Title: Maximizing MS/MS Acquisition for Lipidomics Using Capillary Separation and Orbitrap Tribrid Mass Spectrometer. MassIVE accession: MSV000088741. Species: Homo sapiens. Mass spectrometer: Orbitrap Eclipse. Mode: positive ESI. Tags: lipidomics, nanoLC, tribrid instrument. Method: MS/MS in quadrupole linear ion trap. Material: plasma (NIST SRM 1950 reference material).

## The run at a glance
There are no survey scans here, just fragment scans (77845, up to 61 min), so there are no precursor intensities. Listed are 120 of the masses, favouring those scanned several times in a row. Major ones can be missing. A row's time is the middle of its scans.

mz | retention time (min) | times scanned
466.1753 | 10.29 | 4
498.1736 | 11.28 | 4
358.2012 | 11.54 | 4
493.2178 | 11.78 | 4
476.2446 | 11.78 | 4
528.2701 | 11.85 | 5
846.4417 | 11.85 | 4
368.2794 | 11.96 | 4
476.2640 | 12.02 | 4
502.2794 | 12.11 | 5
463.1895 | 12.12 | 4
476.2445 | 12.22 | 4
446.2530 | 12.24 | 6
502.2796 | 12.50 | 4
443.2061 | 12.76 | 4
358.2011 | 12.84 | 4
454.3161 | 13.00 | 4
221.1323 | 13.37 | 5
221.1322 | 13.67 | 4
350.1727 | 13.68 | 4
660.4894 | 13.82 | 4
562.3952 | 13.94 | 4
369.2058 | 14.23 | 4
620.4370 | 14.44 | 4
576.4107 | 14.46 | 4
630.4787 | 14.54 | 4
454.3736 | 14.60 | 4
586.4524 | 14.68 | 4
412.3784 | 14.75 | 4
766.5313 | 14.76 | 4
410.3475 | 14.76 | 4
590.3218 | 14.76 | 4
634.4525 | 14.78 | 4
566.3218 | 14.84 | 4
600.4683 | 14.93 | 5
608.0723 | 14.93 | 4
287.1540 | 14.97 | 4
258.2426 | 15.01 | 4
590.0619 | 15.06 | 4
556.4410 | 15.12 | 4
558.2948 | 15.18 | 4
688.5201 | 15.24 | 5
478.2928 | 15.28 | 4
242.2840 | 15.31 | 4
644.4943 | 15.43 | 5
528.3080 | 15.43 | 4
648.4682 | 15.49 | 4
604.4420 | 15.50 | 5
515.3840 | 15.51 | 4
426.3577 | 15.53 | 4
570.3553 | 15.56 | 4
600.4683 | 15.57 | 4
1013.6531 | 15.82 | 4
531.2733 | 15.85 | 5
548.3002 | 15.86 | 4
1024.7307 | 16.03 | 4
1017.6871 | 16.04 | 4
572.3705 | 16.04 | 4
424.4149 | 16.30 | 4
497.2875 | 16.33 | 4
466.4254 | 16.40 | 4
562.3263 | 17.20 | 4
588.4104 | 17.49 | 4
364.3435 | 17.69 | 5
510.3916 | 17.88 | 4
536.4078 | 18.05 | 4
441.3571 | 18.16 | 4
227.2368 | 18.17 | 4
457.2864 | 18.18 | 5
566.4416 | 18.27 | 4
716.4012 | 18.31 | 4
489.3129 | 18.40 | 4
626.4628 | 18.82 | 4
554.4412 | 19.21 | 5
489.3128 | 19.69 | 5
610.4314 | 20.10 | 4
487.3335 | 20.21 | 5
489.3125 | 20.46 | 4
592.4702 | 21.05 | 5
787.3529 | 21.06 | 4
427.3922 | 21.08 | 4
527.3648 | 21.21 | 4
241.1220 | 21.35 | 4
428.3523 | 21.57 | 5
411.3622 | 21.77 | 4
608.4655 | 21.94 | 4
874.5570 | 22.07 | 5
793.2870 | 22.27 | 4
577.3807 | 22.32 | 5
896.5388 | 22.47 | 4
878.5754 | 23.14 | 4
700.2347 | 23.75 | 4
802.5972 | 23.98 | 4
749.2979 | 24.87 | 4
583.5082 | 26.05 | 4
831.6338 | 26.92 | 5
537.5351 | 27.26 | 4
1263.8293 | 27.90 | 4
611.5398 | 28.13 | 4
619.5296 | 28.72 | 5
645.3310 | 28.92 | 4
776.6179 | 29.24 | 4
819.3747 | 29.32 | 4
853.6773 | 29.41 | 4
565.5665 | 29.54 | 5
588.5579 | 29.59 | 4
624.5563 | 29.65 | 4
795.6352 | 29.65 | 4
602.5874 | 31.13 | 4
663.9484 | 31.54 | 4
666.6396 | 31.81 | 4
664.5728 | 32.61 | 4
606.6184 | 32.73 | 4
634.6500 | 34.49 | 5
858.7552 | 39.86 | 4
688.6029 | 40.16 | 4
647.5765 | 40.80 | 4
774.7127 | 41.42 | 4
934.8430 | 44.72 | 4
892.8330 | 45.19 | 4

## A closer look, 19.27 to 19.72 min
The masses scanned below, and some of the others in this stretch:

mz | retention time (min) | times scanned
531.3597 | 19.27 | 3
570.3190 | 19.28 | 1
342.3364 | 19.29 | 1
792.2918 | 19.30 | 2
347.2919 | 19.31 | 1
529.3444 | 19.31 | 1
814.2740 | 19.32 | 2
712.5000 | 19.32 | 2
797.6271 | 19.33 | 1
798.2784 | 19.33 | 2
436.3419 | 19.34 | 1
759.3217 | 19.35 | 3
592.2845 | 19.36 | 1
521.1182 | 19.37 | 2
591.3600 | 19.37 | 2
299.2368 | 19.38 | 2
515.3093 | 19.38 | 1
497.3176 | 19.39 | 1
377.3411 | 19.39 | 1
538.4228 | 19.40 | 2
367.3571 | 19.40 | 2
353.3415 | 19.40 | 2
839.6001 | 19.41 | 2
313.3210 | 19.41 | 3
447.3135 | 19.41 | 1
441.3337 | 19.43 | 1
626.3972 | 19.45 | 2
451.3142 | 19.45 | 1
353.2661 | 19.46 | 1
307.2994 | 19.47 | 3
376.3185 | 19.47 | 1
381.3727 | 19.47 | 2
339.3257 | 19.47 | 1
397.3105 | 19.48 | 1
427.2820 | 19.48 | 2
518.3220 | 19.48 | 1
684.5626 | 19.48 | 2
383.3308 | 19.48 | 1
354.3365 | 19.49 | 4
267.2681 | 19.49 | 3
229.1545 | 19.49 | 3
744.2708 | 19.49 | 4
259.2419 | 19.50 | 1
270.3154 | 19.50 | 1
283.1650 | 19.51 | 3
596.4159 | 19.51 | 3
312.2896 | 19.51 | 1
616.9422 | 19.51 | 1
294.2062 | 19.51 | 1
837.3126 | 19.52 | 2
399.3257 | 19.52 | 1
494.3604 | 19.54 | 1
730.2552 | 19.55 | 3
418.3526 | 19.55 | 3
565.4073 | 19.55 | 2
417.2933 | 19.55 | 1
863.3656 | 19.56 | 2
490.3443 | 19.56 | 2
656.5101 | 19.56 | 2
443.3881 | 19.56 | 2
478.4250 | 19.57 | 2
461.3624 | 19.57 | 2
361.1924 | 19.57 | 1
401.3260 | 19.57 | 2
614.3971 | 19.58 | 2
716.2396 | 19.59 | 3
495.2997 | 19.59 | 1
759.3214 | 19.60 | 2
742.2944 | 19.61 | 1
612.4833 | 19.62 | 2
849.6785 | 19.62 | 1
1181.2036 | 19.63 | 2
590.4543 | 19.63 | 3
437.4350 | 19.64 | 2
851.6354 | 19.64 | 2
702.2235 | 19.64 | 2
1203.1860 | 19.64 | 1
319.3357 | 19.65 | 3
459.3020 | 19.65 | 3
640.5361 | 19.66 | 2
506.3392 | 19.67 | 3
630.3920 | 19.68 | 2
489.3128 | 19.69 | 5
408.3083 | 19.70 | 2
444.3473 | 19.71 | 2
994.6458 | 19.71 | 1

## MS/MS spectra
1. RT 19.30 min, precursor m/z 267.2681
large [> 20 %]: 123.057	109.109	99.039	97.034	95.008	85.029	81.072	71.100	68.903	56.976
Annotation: Ion formula C18H35O+; adduct and structure open. A better scan would help confirm this. Some main peaks are unassigned, so the spectrum may be mixed.

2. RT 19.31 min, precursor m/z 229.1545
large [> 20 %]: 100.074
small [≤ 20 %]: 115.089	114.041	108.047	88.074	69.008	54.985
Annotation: Tentative composition C11H21N2O3+. A better scan would help confirm this. Some main peaks are unassigned, so the spectrum may be mixed.

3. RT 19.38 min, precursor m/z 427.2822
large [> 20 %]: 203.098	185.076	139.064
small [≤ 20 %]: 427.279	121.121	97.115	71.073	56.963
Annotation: Ion formula C25H40NaO4+; adduct and structure open. Another ion of the same compound would help confirm this. Some main peaks are unassigned, so the spectrum may be mixed.

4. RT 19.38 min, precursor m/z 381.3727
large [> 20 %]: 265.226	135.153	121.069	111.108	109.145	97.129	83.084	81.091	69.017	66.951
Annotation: Ion formula C25H49O2+; adduct and structure open. A better scan would help confirm this. Some main peaks are unassigned, so the spectrum may be mixed.

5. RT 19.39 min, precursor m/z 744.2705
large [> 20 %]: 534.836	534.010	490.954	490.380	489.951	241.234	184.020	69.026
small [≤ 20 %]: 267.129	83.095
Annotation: Tentative composition C33H46NO18+. Some main peaks are unassigned, so the spectrum may be mixed.

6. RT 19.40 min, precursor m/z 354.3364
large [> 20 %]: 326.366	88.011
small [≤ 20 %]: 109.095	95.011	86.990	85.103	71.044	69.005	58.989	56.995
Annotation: Tentative composition C22H44NO2+. A better scan would help confirm this.

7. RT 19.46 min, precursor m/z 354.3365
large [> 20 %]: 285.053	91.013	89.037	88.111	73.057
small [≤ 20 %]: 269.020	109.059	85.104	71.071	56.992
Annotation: Tentative composition C22H44NO2+. Some main peaks are unassigned, so the spectrum may be mixed.

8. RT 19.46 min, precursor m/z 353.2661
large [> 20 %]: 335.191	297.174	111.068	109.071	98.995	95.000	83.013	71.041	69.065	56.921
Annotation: Not annotated.

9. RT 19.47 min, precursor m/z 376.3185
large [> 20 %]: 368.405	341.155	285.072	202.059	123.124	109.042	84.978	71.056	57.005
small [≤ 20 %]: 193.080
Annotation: Tentative composition C22H43NNaO2+. Another ion of the same compound would help confirm this.

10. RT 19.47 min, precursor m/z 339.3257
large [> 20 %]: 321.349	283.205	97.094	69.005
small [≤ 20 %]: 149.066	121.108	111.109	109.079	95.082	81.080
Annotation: Tentative composition C22H43O2+. Some main peaks are unassigned, so the spectrum may be mixed.

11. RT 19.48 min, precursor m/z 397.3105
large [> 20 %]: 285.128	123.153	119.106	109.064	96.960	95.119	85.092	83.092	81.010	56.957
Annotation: Not annotated.

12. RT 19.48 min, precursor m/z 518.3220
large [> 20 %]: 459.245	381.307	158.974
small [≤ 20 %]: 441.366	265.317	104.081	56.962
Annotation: Tentative composition C24H50NNaO7P+. Another ion of the same compound would help confirm this.

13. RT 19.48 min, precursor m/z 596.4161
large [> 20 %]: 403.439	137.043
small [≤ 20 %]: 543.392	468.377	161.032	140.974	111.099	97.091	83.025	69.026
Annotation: Ion formula C33H58NO8+; adduct and structure open. A better scan would help confirm this.

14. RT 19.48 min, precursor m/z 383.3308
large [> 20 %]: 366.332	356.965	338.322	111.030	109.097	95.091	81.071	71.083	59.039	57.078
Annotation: Tentative composition C27H43O+. This spectrum alone may not be enough to confirm it. Some main peaks are unassigned, so the spectrum may be mixed.

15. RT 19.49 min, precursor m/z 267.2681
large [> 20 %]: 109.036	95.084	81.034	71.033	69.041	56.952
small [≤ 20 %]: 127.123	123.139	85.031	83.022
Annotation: Ion formula C18H35O+; adduct and structure open. A better scan would help confirm this. Some main peaks are unassigned, so the spectrum may be mixed.

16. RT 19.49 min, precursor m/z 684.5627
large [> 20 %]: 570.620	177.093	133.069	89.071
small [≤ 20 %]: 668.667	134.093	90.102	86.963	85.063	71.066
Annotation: Ion formula C36H78NO10+; adduct and structure open. A better scan would help confirm this. Some main peaks are unassigned, so the spectrum may be mixed.

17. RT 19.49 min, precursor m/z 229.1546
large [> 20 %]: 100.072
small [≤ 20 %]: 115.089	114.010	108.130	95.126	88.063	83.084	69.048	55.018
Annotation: Tentative composition C11H21N2O3+. A better scan would help confirm this. Some main peaks are unassigned, so the spectrum may be mixed.

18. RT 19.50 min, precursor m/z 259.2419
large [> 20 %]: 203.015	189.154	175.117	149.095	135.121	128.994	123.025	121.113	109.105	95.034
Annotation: Tentative composition C19H31+. Another ion of the same compound would help confirm this. Some main peaks are unassigned, so the spectrum may be mixed.

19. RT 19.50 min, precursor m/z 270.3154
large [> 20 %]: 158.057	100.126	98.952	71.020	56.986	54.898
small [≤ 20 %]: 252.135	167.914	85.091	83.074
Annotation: Tentative composition C18H40N+. Some main peaks are unassigned, so the spectrum may be mixed.

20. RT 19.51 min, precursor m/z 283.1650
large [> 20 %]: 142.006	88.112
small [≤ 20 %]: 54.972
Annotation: Tentative composition C14H23N2O4+. A better scan would help confirm this.

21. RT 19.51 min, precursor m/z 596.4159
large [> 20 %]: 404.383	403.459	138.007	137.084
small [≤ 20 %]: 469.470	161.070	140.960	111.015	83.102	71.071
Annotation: Ion formula C33H58NO8+; adduct and structure open. A better scan would help confirm this.

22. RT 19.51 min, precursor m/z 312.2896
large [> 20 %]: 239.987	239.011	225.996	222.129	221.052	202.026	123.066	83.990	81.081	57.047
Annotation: Tentative composition C19H38NO2+.

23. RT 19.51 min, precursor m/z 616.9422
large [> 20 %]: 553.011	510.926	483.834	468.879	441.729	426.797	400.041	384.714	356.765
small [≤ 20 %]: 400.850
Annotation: Likely inorganic or metal-containing ion. (p = 0.65)

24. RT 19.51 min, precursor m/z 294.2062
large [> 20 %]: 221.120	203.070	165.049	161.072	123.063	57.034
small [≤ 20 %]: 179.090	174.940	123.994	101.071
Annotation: Tentative composition C17H28NO3+. Some main peaks are unassigned, so the spectrum may be mixed.

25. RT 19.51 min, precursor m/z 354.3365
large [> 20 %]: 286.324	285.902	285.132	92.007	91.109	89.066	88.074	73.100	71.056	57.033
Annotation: Ion formula C22H44NO2+; adduct and structure open. A better scan would help confirm this. Some main peaks are unassigned, so the spectrum may be mixed.

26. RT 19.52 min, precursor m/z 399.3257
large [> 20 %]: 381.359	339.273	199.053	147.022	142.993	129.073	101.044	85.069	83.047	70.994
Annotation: Tentative composition C27H43O2+. Some main peaks are unassigned, so the spectrum may be mixed.

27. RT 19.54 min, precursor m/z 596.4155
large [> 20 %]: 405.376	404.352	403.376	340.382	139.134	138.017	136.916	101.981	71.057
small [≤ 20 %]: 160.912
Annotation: Tentative composition C33H58NO8+.

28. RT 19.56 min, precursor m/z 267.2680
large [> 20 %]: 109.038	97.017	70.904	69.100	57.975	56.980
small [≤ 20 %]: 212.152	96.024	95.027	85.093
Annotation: Ion formula C18H35O+; adduct and structure open. A better scan would help confirm this. Some main peaks are unassigned, so the spectrum may be mixed.

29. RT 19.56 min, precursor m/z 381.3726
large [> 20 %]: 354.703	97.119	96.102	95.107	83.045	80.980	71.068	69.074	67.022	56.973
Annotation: Ion formula C25H49O2+; adduct and structure open. A better scan would help confirm this. Some main peaks are unassigned, so the spectrum may be mixed.

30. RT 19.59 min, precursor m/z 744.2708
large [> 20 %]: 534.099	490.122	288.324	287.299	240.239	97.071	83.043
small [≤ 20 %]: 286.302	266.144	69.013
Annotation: Tentative composition C33H46NO18+. A better scan would help confirm this. Some main peaks are unassigned, so the spectrum may be mixed.

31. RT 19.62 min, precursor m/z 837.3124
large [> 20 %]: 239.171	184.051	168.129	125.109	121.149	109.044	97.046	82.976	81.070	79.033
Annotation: Unassigned.

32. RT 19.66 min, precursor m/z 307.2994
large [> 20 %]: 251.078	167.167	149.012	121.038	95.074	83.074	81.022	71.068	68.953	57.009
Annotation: Not annotated.

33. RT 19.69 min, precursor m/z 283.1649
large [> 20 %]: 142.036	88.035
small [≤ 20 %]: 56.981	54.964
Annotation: Tentative composition C14H23N2O4+. A better scan would help confirm this. (p = 0.71).
Chance of each structure for C7H11NO2 [2M+H]+: 1-morpholin-4-ylprop-2-en-1-one, C=CC(=O)N1CCOCC1 (0.24); not listed (0.76)
Annotated peaks: 142.036 = C5H6N2O3+•

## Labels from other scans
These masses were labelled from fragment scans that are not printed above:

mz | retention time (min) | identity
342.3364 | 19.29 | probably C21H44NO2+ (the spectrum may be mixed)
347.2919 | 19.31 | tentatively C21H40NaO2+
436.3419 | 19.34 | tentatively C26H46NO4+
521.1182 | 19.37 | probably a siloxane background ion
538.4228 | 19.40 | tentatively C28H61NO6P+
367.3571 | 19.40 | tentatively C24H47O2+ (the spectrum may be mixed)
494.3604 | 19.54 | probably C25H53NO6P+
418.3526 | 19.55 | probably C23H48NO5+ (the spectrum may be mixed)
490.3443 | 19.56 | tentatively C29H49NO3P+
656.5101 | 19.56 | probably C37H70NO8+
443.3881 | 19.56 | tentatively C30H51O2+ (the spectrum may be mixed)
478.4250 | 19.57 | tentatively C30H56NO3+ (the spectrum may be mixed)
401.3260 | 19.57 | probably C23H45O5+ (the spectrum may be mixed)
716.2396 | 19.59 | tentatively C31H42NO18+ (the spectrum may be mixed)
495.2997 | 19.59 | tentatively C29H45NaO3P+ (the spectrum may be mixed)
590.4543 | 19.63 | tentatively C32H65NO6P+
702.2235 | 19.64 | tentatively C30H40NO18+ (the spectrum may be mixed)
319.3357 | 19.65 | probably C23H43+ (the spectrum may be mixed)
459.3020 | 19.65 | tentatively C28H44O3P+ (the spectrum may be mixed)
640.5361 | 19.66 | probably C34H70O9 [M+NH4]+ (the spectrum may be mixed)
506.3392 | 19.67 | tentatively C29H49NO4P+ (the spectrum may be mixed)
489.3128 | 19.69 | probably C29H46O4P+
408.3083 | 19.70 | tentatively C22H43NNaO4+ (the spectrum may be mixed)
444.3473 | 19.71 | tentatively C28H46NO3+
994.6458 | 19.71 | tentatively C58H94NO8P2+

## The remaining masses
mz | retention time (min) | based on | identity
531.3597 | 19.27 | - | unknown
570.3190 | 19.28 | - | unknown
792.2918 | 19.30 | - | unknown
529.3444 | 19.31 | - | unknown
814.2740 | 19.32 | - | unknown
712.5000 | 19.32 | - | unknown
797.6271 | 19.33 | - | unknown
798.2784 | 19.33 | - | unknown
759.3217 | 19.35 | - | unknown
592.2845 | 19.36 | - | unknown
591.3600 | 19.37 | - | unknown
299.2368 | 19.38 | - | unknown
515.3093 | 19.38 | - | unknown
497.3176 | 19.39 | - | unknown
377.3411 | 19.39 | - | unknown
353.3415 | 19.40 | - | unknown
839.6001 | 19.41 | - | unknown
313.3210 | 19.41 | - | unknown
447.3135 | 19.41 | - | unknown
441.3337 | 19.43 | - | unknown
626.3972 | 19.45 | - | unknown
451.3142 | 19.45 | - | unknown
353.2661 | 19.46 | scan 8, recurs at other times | unknown (perhaps background, or a peak's tail)
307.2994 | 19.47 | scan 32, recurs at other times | unknown (perhaps background, or a peak's tail)
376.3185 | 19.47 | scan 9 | tentatively C22H43NNaO2+
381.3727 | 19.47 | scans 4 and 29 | probably C25H49O2+ (the spectrum may be mixed)
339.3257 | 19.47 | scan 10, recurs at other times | tentatively C22H43O2+ (the spectrum may be mixed) (perhaps background, or a peak's tail)
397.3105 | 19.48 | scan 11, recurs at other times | unknown (perhaps background, or a peak's tail)
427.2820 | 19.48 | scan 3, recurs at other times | probably C25H40NaO4+ (the spectrum may be mixed) (perhaps background, or a peak's tail)
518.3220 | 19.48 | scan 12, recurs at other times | tentatively C24H50NNaO7P+ (perhaps background, or a peak's tail)
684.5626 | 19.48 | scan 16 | probably C36H78NO10+ (the spectrum may be mixed)
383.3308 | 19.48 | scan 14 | tentatively C27H43O+ (the spectrum may be mixed)
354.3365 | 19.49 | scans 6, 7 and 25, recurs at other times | tentatively C22H44NO2+ (perhaps background, or a peak's tail)
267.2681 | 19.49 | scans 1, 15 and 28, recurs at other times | probably C18H35O+ (the spectrum may be mixed) (perhaps background, or a peak's tail)
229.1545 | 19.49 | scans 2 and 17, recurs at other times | tentatively C11H21N2O3+ (the spectrum may be mixed) (perhaps background, or a peak's tail)
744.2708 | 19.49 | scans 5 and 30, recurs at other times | tentatively C33H46NO18+ (the spectrum may be mixed) (perhaps background, or a peak's tail)
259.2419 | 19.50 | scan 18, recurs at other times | tentatively C19H31+ (the spectrum may be mixed) (perhaps background, or a peak's tail)
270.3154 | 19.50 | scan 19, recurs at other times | tentatively C18H40N+ (the spectrum may be mixed) (perhaps background, or a peak's tail)
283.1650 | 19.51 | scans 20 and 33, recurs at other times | tentatively C14H23N2O4+ (perhaps background, or a peak's tail)
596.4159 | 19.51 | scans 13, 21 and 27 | probably C33H58NO8+
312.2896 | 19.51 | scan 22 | tentatively C19H38NO2+
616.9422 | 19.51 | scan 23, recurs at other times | probably an inorganic or metal-containing ion (perhaps background, or a peak's tail)
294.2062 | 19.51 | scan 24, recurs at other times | tentatively C17H28NO3+ (the spectrum may be mixed) (perhaps background, or a peak's tail)
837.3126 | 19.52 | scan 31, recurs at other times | unknown (perhaps background, or a peak's tail)
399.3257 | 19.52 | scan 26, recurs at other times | tentatively C27H43O2+ (the spectrum may be mixed) (perhaps background, or a peak's tail)
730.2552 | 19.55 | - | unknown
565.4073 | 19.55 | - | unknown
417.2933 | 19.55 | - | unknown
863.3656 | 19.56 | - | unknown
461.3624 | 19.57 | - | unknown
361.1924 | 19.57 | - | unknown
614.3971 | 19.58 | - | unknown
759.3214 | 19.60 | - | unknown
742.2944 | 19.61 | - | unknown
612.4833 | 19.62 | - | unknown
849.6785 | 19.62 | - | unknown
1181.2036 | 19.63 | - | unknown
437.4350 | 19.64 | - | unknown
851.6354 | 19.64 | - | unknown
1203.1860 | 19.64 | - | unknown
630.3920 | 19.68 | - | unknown